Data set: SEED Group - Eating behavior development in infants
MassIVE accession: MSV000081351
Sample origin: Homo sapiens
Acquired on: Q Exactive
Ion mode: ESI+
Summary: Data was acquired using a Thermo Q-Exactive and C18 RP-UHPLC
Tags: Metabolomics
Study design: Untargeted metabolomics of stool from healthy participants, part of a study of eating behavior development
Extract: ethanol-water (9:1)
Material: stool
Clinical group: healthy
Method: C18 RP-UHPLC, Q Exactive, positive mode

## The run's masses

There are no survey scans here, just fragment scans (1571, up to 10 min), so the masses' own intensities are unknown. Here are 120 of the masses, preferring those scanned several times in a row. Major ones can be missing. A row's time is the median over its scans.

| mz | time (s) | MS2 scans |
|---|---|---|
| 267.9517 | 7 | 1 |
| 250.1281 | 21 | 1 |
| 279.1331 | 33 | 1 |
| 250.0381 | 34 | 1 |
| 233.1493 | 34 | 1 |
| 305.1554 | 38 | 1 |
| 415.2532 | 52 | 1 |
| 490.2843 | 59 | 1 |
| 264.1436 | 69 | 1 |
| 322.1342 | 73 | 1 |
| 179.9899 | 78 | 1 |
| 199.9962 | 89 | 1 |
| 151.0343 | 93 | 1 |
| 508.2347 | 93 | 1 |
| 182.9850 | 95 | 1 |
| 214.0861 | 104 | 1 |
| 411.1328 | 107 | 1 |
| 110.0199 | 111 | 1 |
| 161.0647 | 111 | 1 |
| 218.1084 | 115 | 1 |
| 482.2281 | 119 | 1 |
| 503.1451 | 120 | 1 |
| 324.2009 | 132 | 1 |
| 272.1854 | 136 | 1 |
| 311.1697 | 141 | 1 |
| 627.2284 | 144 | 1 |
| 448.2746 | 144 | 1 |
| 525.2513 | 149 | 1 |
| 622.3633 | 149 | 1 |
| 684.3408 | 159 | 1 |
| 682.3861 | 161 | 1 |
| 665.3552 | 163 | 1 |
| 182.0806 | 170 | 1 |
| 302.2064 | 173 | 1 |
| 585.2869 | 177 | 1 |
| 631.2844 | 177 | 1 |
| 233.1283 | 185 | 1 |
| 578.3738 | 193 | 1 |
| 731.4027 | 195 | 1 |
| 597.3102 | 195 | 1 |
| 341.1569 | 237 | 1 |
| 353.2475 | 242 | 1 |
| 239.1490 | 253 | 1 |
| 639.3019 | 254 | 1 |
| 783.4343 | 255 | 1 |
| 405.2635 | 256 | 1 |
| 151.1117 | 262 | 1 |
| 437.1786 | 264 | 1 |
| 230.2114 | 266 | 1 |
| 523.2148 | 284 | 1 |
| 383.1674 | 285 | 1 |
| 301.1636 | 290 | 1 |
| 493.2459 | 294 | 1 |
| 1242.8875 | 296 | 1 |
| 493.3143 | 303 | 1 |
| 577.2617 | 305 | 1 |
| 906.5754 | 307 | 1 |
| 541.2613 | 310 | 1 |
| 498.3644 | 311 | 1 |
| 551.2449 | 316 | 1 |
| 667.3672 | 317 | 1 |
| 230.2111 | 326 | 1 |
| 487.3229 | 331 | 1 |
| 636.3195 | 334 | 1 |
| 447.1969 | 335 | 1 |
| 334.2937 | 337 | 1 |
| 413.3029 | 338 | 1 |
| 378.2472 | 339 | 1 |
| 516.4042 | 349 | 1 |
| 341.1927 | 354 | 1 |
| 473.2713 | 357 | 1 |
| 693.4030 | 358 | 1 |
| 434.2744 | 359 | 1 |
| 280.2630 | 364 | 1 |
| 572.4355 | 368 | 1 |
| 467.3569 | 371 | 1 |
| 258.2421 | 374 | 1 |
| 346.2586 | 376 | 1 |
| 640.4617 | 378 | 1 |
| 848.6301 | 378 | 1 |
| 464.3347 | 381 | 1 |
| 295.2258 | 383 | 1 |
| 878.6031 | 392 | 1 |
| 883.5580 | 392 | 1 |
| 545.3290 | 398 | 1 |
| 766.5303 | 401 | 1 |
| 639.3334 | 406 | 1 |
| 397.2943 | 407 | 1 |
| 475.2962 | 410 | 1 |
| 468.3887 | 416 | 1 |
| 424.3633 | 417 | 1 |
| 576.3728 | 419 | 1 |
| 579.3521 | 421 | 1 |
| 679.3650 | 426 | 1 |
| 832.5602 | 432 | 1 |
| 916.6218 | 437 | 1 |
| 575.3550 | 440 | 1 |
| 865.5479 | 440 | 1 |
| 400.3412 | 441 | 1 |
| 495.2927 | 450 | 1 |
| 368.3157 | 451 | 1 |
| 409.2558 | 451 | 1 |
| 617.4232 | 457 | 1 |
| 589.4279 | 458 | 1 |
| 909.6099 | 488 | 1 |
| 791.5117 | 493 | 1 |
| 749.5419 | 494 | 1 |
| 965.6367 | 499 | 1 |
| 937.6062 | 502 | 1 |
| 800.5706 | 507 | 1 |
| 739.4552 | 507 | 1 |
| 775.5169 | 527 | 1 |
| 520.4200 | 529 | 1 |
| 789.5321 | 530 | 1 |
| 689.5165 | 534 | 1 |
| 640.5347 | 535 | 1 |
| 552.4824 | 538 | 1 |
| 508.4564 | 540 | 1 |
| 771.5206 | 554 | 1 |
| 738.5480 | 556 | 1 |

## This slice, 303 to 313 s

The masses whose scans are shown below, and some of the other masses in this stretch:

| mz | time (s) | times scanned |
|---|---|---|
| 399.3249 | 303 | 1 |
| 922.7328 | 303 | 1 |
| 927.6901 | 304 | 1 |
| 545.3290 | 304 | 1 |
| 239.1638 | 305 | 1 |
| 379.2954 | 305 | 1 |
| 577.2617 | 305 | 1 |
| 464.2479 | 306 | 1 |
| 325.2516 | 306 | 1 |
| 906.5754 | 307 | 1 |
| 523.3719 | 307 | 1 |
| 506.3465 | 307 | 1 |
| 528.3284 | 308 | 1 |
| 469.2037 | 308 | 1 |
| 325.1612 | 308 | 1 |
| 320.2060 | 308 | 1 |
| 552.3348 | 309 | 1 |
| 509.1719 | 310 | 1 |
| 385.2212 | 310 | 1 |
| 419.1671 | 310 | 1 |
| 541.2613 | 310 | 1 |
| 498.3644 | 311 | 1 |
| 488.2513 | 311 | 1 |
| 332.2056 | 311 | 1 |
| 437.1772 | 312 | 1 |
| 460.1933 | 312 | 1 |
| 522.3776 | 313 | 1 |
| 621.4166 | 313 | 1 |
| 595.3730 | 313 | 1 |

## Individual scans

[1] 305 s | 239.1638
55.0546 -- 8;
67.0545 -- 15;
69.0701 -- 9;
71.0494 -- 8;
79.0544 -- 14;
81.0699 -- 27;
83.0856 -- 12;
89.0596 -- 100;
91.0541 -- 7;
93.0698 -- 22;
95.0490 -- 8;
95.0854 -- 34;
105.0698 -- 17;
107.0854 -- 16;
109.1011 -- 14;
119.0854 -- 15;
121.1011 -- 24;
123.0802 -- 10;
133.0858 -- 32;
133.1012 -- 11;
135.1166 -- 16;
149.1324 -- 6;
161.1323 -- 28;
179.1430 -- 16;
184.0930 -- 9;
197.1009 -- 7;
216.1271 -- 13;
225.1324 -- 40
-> C14H23O3+; most likely C14H22O3 as [M+H]+. No structure assigned. Confidence 0.92.
Assigned peaks: 55.0546 C4H7+; 67.0545 C5H7+; 69.0701 C5H9+; 71.0494 C4H7O+; 79.0544 C6H7+; 81.0699 C6H9+; 83.0856 C6H11+; 91.0541 C7H7+; 93.0698 C7H9+; 95.0490 C6H7O+; 95.0854 C7H11+; 105.0698 C8H9+; 107.0854 C8H11+; 109.1011 C8H13+; 119.0854 C9H11+; 121.1011 C9H13+; 123.0802 C8H11O+; 135.1166 C10H15+; 149.1324 C11H17+ (C3H6O3 lost); 161.1323 C12H17+ (C2H6O3 lost); 179.1430 C12H19O+ (C2H4O2 lost)

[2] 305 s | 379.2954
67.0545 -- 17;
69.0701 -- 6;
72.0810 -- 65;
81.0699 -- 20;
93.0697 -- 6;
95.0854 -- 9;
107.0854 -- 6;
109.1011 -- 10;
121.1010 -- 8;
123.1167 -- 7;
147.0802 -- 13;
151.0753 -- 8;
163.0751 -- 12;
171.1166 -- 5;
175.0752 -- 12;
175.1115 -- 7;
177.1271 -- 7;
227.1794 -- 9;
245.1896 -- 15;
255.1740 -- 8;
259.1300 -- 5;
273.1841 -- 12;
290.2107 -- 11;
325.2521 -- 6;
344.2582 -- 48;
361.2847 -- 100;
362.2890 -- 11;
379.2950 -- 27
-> C22H39N2O3+; most likely C22H38N2O3 as [M+H]+. No structure assigned. Confidence 0.72.
Assigned peaks: 67.0545 C5H7+; 69.0701 C5H9+; 72.0810 C4H10N+; 81.0699 C6H9+; 93.0697 C7H9+; 95.0854 C7H11+; 107.0854 C8H11+; 109.1011 C8H13+; 121.1010 C9H13+; 123.1167 C9H15+; 147.0802 C10H11O+; 151.0753 C9H11O2+; 163.0751 C10H11O2+; 171.1166 C13H15+; 175.0752 C11H11O2+; 175.1115 C12H15O+; 177.1271 C12H17O+; 245.1896 C17H25O+; 290.2107 C18H28NO2+ (C4H11NO lost); 344.2582 C22H34NO2+ (H2O + NH3 lost); 361.2847 C22H37N2O2+ (H2O lost); 379.2950 precursor

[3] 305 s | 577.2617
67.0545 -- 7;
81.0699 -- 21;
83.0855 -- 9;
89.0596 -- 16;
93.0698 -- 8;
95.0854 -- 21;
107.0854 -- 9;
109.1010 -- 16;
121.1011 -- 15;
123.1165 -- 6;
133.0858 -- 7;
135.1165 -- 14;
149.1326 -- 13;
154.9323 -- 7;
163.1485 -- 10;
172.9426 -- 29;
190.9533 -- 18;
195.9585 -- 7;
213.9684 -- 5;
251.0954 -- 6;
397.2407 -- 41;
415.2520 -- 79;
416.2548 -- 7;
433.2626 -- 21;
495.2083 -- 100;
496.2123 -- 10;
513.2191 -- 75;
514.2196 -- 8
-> Small ions: 163.1485 C12H19+, 149.1326 C11H17+, 135.1165 C10H15+, 123.1165 C9H15+, 121.1011 C9H13+, 109.1010 C8H13+, 107.0854 C8H11+, 95.0854 C7H11+, 93.0698 C7H9+, 89.0596 C4H9O2+, 83.0855 C6H11+, 81.0699 C6H9+, 67.0545 C5H7+. Often a marker: 89.0596 (polyethylene glycol unit); isomers are possible.

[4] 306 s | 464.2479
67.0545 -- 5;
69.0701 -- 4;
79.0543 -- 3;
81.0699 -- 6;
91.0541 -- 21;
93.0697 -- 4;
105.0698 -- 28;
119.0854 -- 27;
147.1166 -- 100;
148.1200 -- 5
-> C21H38NO10+; most likely C21H34O10 as [M+NH4]+. No structure assigned. Confidence 0.95. Class: Carboxylic acids and derivatives.
Assigned peaks: 67.0545 C5H7+; 81.0699 C6H9+; 91.0541 C7H7+; 93.0697 C7H9+; 105.0698 C8H9+; 119.0854 C9H11+; 147.1166 C11H15+

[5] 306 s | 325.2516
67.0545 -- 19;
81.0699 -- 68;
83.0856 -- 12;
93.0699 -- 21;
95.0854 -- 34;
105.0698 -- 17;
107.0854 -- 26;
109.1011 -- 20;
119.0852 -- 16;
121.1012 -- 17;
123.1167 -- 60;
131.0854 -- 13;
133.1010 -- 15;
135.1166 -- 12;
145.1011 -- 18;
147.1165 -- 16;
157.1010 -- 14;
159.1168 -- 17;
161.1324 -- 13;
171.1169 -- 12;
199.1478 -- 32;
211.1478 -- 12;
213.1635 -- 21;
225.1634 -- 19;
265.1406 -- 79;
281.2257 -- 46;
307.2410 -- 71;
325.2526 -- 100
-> Composition C23H33O+; not identified further. Confidence 0.95.
Assigned peaks: 67.0545 C5H7+; 81.0699 C6H9+; 83.0856 C6H11+; 93.0699 C7H9+; 95.0854 C7H11+; 105.0698 C8H9+; 107.0854 C8H11+; 109.1011 C8H13+; 119.0852 C9H11+; 121.1012 C9H13+; 123.1167 C9H15+; 131.0854 C10H11+; 135.1166 C10H15+; 145.1011 C11H13+; 147.1165 C11H15+; 157.1010 C12H13+; 159.1168 C12H15+; 161.1324 C12H17+; 171.1169 C13H15+; 199.1478 C15H19+; 211.1478 C16H19+; 213.1635 C16H21+; 225.1634 C17H21+; 281.2257 C21H29+ (C2H4O lost); 307.2410 C23H31+ (H2O lost); 325.2526 precursor

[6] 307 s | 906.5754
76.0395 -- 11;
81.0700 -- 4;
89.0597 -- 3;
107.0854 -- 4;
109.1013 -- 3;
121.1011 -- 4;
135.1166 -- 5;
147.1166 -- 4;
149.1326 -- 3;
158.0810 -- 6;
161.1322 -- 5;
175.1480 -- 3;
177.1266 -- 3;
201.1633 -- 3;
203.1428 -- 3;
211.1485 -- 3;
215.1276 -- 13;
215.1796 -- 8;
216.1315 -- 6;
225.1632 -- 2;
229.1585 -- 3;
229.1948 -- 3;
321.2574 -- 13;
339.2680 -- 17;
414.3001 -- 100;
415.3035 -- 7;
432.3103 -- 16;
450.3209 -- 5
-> Small ions: 158.0810 C7H12NO3+, 135.1166 C10H15+, 76.0395 C2H6NO2+.

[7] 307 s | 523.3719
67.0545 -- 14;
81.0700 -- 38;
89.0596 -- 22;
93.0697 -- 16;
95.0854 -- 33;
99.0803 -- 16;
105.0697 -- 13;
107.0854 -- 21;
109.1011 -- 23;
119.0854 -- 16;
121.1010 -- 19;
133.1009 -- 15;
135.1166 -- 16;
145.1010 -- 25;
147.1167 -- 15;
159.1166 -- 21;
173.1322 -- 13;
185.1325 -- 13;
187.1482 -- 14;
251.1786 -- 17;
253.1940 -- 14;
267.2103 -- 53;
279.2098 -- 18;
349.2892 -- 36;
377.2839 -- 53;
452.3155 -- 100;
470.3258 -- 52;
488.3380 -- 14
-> Best ion formula, uncertain: C29H51N2O6+. Confidence 0.55.
Assigned peaks: 67.0545 C5H7+; 81.0700 C6H9+; 93.0697 C7H9+; 95.0854 C7H11+; 99.0803 C6H11O+; 105.0697 C8H9+; 107.0854 C8H11+; 109.1011 C8H13+; 119.0854 C9H11+; 121.1010 C9H13+; 135.1166 C10H15+; 145.1010 C11H13+; 147.1167 C11H15+; 159.1166 C12H15+; 173.1322 C13H17+; 185.1325 C14H17+; 187.1482 C14H19+; 251.1786 C19H23+; 253.1940 C19H25+; 267.2103 C20H27+; 279.2098 C21H27+; 349.2892 C26H37+; 377.2839 C27H37O+; 452.3155 C29H42NO3+; 470.3258 C29H44NO4+ (2 H2O + NH3 lost); 488.3380 C29H46NO5+ (H2O + NH3 lost)

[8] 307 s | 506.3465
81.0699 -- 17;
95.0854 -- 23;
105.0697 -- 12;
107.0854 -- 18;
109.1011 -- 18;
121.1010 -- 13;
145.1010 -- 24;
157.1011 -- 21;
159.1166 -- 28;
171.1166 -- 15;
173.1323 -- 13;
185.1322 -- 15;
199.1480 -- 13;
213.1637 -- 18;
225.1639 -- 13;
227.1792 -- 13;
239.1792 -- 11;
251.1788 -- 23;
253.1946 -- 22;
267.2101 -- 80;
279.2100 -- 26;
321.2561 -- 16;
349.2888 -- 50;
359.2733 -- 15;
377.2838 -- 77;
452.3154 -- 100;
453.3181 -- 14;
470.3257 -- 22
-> C29H48NO6+; most likely C29H47NO6 as [M+H]+. No structure assigned. Confidence 0.87. Class: Steroids and steroid derivatives.
Assigned peaks: 81.0699 C6H9+; 95.0854 C7H11+; 105.0697 C8H9+; 107.0854 C8H11+; 109.1011 C8H13+; 121.1010 C9H13+; 145.1010 C11H13+; 157.1011 C12H13+; 159.1166 C12H15+; 171.1166 C13H15+; 173.1323 C13H17+; 185.1322 C14H17+; 199.1480 C15H19+; 213.1637 C16H21+; 225.1639 C17H21+; 227.1792 C17H23+; 239.1792 C18H23+; 251.1788 C19H23+; 253.1946 C19H25+; 267.2101 C20H27+; 349.2888 C26H37+; 359.2733 C27H35+; 377.2838 C27H37O+; 452.3154 C29H42NO3+ (3 H2O lost); 470.3257 C29H44NO4+ (2 H2O lost)

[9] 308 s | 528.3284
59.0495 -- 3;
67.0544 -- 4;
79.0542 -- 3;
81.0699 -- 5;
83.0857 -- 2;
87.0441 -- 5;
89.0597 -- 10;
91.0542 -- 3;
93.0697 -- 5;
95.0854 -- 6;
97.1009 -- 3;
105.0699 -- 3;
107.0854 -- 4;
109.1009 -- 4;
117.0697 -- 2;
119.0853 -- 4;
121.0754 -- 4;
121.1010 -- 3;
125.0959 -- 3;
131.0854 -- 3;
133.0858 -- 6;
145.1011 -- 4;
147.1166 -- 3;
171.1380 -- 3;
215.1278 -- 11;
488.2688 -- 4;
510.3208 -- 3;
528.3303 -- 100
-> Comes out with scan 8, and together they fit one molecule, C29H47NO6, as [M+H]+ there and [M+Na]+ here. Tentatively the lipid CAR 22:5;O2 (C29H47NO6, [M+Na]+). This ion alone may not settle the call. Confidence 0.53.
Assigned peaks: 59.0495 C3H7O+; 67.0544 C5H7+; 79.0542 C6H7+; 81.0699 C6H9+; 83.0857 C6H11+; 87.0441 C4H7O2+; 91.0542 C7H7+; 93.0697 C7H9+; 95.0854 C7H11+; 97.1009 C7H13+; 105.0699 C8H9+; 107.0854 C8H11+; 109.1009 C8H13+; 117.0697 C9H9+; 119.0853 C9H11+; 121.1010 C9H13+; 125.0959 C8H13O+; 131.0854 C10H11+; 145.1011 C11H13+; 147.1166 C11H15+; 171.1380 C10H19O2+; 215.1278 C11H19O4+; 510.3208 C29H45NNaO5+ (H2O lost); 528.3303 precursor

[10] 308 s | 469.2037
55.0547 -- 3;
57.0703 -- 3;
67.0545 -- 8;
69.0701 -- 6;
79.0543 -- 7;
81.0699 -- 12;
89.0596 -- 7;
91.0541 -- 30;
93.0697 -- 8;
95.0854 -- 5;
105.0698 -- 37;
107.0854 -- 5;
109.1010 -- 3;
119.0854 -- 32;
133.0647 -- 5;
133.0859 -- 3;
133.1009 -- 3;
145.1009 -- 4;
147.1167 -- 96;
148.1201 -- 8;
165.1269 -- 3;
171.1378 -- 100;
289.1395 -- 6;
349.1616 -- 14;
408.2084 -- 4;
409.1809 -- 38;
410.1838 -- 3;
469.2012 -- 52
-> Comes out with scan 4, and together they fit one molecule, C21H34O10, as [M+NH4]+ there and [M+Na]+ here. That would make the ion C21H34NaO10+.
Assigned peaks: 67.0545 C5H7+; 69.0701 C5H9+; 79.0543 C6H7+; 81.0699 C6H9+; 89.0596 C4H9O2+; 91.0541 C7H7+; 93.0697 C7H9+; 95.0854 C7H11+; 105.0698 C8H9+; 107.0854 C8H11+; 119.0854 C9H11+; 133.0647 C9H9O+; 147.1167 C11H15+; 171.1378 C10H19O2+; 289.1395 C15H22NaO4+; 349.1616 C17H26NaO6+; 409.1809 C19H30NaO8+ (C2H4O2 lost); 469.2012 precursor

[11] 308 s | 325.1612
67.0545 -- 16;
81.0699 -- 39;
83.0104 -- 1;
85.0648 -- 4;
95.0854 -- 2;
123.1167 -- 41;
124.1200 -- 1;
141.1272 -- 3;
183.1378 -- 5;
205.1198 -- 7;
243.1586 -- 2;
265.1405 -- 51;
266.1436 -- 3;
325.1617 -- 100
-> C15H26NaO6+; most likely C15H26O6 as [M+Na]+. No structure assigned. Confidence 1.00. Class: Carboxylic acids and derivatives.
Possible structures for C15H26O6 [M+Na]+ (probability): (3,6-diacetyloxy-2,4-dimethylheptyl) acetate, CC(=O)OCC(C)C(OC(C)=O)C(C)CC(C)OC(C)=O (0.05); [(3R,4S,6R)-4,6-diacetyloxy-7-methyloctan-3-yl] acetate, CCC(OC(C)=O)C(CC(OC(C)=O)C(C)C)OC(C)=O (0.04); CCCCCC(OC(C)=O)C(CCOC(C)=O)OC(C)=O (in silico) (0.03); something else (0.88)
Assigned peaks: 67.0545 C5H7+; 81.0699 C6H9+; 85.0648 C5H9O+; 123.1167 C9H15+; 141.1272 C9H17O+; 183.1378 C11H19O2+; 205.1198 C11H18NaO2+; 243.1586 C13H23O4+ (C2H3NaO2 lost); 265.1405 C13H22NaO4+ (C2H4O2 lost); 325.1617 precursor

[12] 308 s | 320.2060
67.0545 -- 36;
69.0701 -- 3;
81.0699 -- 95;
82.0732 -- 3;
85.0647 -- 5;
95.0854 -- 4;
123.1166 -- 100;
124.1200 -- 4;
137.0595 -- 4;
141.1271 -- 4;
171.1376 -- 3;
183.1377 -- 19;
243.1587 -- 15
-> Comes out with scan 11, and the two masses fit one molecule, C15H26O6, as [M+Na]+ there and [M+NH4]+ here. So this ion is probably C15H30NO6+.
Possible structures for C15H26O6 [M+NH4]+ (probability): 2,2-bis(acetyloxymethyl)heptyl acetate, CCCCCC(COC(C)=O)(COC(C)=O)COC(C)=O (0.32); (6,7-diacetyloxy-5-ethylheptyl) acetate, CCC(CCCCOC(C)=O)C(COC(C)=O)OC(C)=O (0.04); CCCCCCC(OC(C)=O)C(COC(C)=O)OC(C)=O (in silico) (0.04); something else (0.60)
Assigned peaks: 67.0545 C5H7+; 81.0699 C6H9+; 85.0647 C5H9O+; 95.0854 C7H11+; 123.1166 C9H15+; 137.0595 C8H9O2+; 141.1271 C9H17O+; 183.1377 C11H19O2+; 243.1587 C13H23O4+ (C2H7NO2 lost)

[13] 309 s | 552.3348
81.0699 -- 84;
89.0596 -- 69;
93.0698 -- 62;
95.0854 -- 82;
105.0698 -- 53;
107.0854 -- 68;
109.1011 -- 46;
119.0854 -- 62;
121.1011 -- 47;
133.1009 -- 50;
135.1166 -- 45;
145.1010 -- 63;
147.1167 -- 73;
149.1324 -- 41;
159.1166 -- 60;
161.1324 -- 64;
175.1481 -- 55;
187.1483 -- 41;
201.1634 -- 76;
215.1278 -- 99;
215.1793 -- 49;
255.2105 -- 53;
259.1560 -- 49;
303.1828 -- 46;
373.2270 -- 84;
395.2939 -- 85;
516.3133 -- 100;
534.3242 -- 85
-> Composition C30H50NO6S+; not identified further. Confidence 0.94. Class: Steroids and steroid derivatives.
Assigned peaks: 81.0699 C6H9+; 93.0698 C7H9+; 95.0854 C7H11+; 105.0698 C8H9+; 107.0854 C8H11+; 109.1011 C8H13+; 119.0854 C9H11+; 121.1011 C9H13+; 135.1166 C10H15+; 145.1010 C11H13+; 147.1167 C11H15+; 149.1324 C11H17+; 159.1166 C12H15+; 161.1324 C12H17+; 175.1481 C13H19+; 187.1483 C14H19+; 201.1634 C15H21+; 215.1278 C11H19O4+; 215.1793 C16H23+; 255.2105 C19H27+; 259.1560 C16H21NO2+•; 303.1828 C18H25NO3+•; 395.2939 C27H39O2+; 516.3133 C30H46NO4S+ (2 H2O lost); 534.3242 C30H48NO5S+ (H2O lost)

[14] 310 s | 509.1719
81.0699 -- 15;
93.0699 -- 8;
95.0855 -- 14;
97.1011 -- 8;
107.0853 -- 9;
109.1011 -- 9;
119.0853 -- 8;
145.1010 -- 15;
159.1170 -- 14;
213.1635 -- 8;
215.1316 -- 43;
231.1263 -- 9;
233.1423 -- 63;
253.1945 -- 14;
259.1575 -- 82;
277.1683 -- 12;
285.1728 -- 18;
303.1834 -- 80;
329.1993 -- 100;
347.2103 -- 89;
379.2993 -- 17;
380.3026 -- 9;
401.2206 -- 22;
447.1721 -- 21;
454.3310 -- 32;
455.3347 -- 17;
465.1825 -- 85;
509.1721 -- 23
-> Losses from the precursor: CO2 to 465.1825. Small ions: 159.1170 C12H15+, 145.1010 C11H13+, 119.0853 C9H11+, 109.1011 C8H13+, 107.0853 C8H11+, 97.1011 C7H13+, 95.0855 C7H11+, 93.0699 C7H9+, 81.0699 C6H9+.

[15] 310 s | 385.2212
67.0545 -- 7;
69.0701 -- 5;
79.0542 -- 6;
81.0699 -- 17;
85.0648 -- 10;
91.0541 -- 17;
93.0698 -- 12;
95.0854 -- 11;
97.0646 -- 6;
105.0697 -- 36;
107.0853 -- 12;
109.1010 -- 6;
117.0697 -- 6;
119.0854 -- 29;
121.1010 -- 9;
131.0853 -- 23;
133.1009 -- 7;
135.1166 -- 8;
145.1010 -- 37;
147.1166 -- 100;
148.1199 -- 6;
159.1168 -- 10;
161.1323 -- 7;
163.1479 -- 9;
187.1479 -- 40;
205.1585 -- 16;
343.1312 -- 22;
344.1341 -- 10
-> C20H33O7+; most likely C20H32O7 as [M+H]+. No structure assigned. Confidence 0.93.
Assigned peaks: 67.0545 C5H7+; 69.0701 C5H9+; 79.0542 C6H7+; 81.0699 C6H9+; 85.0648 C5H9O+; 91.0541 C7H7+; 93.0698 C7H9+; 95.0854 C7H11+; 97.0646 C6H9O+; 105.0697 C8H9+; 107.0853 C8H11+; 109.1010 C8H13+; 117.0697 C9H9+; 119.0854 C9H11+; 121.1010 C9H13+; 131.0853 C10H11+; 135.1166 C10H15+; 145.1010 C11H13+; 147.1166 C11H15+; 159.1168 C12H15+; 161.1323 C12H17+; 163.1479 C12H19+; 187.1479 C14H19+; 205.1585 C14H21O+

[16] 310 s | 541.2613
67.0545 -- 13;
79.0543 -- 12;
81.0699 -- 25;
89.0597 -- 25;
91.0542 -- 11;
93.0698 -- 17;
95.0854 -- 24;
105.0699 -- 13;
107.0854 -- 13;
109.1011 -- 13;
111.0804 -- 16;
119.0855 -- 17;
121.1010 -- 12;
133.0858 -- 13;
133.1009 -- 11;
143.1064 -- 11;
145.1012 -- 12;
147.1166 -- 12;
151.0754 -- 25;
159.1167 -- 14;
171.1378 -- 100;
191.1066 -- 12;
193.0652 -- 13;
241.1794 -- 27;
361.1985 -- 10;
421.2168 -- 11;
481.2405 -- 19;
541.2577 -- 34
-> Best ion formula, uncertain: C27H41O11+. This scan alone may not settle the call. Confidence 0.70.
Assigned peaks: 67.0545 C5H7+; 79.0543 C6H7+; 81.0699 C6H9+; 89.0597 C4H9O2+; 91.0542 C7H7+; 93.0698 C7H9+; 95.0854 C7H11+; 105.0699 C8H9+; 107.0854 C8H11+; 109.1011 C8H13+; 111.0804 C7H11O+; 119.0855 C9H11+; 121.1010 C9H13+; 143.1064 C8H15O2+; 145.1012 C11H13+; 147.1166 C11H15+; 151.0754 C9H11O2+; 159.1167 C12H15+; 171.1378 C10H19O2+; 191.1066 C12H15O2+; 193.0652 C14H9O+; 241.1794 C14H25O3+; 481.2405 C25H37O9+ (C2H4O2 lost); 541.2577 precursor

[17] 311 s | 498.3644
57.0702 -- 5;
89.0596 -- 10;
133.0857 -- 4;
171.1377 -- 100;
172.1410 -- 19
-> Best ion formula, uncertain: C24H52NO9+. This scan alone may not settle the call. Confidence 0.60.
Assigned peaks: 57.0702 C4H9+; 89.0596 C4H9O2+; 171.1377 C10H19O2+

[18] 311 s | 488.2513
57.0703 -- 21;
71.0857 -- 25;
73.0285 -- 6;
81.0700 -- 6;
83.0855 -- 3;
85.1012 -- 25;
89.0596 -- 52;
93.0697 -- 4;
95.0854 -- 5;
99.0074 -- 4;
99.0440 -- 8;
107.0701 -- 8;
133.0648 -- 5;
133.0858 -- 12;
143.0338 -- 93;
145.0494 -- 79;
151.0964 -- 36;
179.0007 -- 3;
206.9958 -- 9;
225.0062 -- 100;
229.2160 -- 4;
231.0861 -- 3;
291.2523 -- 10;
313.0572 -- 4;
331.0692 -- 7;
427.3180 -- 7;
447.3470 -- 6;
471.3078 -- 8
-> C20H42NO10S+; most likely C20H38O10S as [M+NH4]+. No structure assigned. Confidence 0.99. Class: Fatty Acyls.
Possible structures for C20H38O10S [M+NH4]+ (probability): CCCCCCCCCCOCCOCCOCCOC(=O)CC(C(=O)O)S(=O)(=O)O (in silico) (0.08); CCCCCCCCCCOCCOCCOCCOC(=O)C(CC(=O)O)S(=O)(=O)O (in silico) (0.06); something else (0.86)
Assigned peaks: 57.0703 C4H9+; 71.0857 C5H11+; 73.0285 C3H5O2+; 81.0700 C6H9+; 85.1012 C6H13+; 89.0596 C4H9O2+; 95.0854 C7H11+; 99.0074 C4H3O3+; 99.0440 C5H7O2+; 107.0701 C4H11O3+; 133.0648 C9H9O+; 143.0338 C6H7O4+; 145.0494 C6H9O4+; 151.0964 C6H15O4+; 206.9958 C6H7O6S+; 225.0062 C6H9O7S+; 229.2160 C14H29O2+; 291.2523 C16H35O4+; 331.0692 C10H19O10S+

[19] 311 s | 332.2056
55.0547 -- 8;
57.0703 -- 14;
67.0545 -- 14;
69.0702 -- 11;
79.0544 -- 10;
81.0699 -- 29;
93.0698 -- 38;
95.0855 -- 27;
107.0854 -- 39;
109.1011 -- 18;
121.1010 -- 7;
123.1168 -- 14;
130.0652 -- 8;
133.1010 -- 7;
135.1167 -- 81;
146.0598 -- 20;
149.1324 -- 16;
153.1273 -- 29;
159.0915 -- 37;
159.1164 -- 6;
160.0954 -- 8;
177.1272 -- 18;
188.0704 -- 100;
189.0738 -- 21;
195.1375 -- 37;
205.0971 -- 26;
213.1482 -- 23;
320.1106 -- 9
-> C16H30NO6+; most likely C16H26O6 as [M+NH4]+. No structure assigned. This scan alone may not settle the call. Confidence 0.84.
Assigned peaks: 55.0547 C4H7+; 57.0703 C4H9+; 67.0545 C5H7+; 69.0702 C5H9+; 79.0544 C6H7+; 81.0699 C6H9+; 93.0698 C7H9+; 95.0855 C7H11+; 107.0854 C8H11+; 109.1011 C8H13+; 121.1010 C9H13+; 123.1168 C9H15+; 135.1167 C10H15+; 149.1324 C11H17+; 153.1273 C10H17O+; 159.1164 C12H15+; 177.1272 C12H17O+; 195.1375 C12H19O2+; 213.1482 C12H21O3+

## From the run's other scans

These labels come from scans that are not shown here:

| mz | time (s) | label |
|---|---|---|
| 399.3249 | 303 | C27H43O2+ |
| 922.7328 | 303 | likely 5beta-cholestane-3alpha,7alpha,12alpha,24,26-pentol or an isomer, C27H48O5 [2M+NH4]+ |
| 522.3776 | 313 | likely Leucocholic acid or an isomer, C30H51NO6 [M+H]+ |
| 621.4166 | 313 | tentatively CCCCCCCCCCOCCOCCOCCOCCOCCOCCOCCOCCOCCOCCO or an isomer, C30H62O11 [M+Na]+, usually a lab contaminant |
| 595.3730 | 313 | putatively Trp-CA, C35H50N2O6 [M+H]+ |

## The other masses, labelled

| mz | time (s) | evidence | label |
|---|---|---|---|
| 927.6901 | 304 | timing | probably [2M+Na]+ of the molecule that gives 922.7328 (C27H48O5) |
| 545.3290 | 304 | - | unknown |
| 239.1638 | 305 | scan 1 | probably C14H22O3 [M+H]+ |
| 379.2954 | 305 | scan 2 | probably C22H38N2O3 [M+H]+ |
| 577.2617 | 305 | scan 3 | unknown |
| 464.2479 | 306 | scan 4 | probably C21H34O10 [M+NH4]+ |
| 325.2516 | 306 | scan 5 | C23H33O+ |
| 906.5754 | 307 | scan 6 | unknown |
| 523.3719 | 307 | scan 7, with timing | probably [M+NH4]+ of the molecule that gives 528.3284 (tentatively CAR 22:5;O2) |
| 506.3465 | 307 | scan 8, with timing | probably [M+H]+ of the molecule that gives 528.3284 (tentatively CAR 22:5;O2) |
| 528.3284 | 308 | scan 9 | tentatively CAR 22:5;O2, C29H47NO6 [M+Na]+ |
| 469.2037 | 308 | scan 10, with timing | probably [M+Na]+ of the molecule that gives 464.2479 (C21H34O10) |
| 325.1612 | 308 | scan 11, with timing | probably [M+Na]+ of the molecule that gives 320.2060 (C15H26O6) |
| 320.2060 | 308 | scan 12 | probably C15H26O6 [M+NH4]+ |
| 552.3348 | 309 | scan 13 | C30H50NO6S+ |
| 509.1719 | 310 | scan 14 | unknown |
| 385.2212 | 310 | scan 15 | probably C20H32O7 [M+H]+ |
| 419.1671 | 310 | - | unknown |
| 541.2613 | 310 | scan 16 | tentatively C27H41O11+ |
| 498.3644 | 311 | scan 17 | tentatively C24H52NO9+ |
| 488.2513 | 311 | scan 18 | probably C20H38O10S [M+NH4]+ |
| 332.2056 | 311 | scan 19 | probably C16H26O6 [M+NH4]+ |
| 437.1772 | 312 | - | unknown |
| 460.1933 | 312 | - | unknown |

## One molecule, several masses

- At 303 s, 2 masses probably come from one molecule, likely 5beta-cholestane-3alpha,7alpha,12alpha,24,26-pentol or an isomer (C27H48O5): 922.7328 [2M+NH4]+ and 927.6901 [2M+Na]+.
- At 306 s, 2 masses probably come from one molecule, C21H34O10: 464.2479 [M+NH4]+ and 469.2037 [M+Na]+.
- At 308 s, 3 masses probably come from one molecule, tentatively CAR 22:5;O2 (C29H47NO6): 528.3284 [M+Na]+, 506.3465 [M+H]+ and 523.3719 [M+NH4]+.
- At 308 s, 2 masses probably come from one molecule, C15H26O6: 320.2060 [M+NH4]+ and 325.1612 [M+Na]+.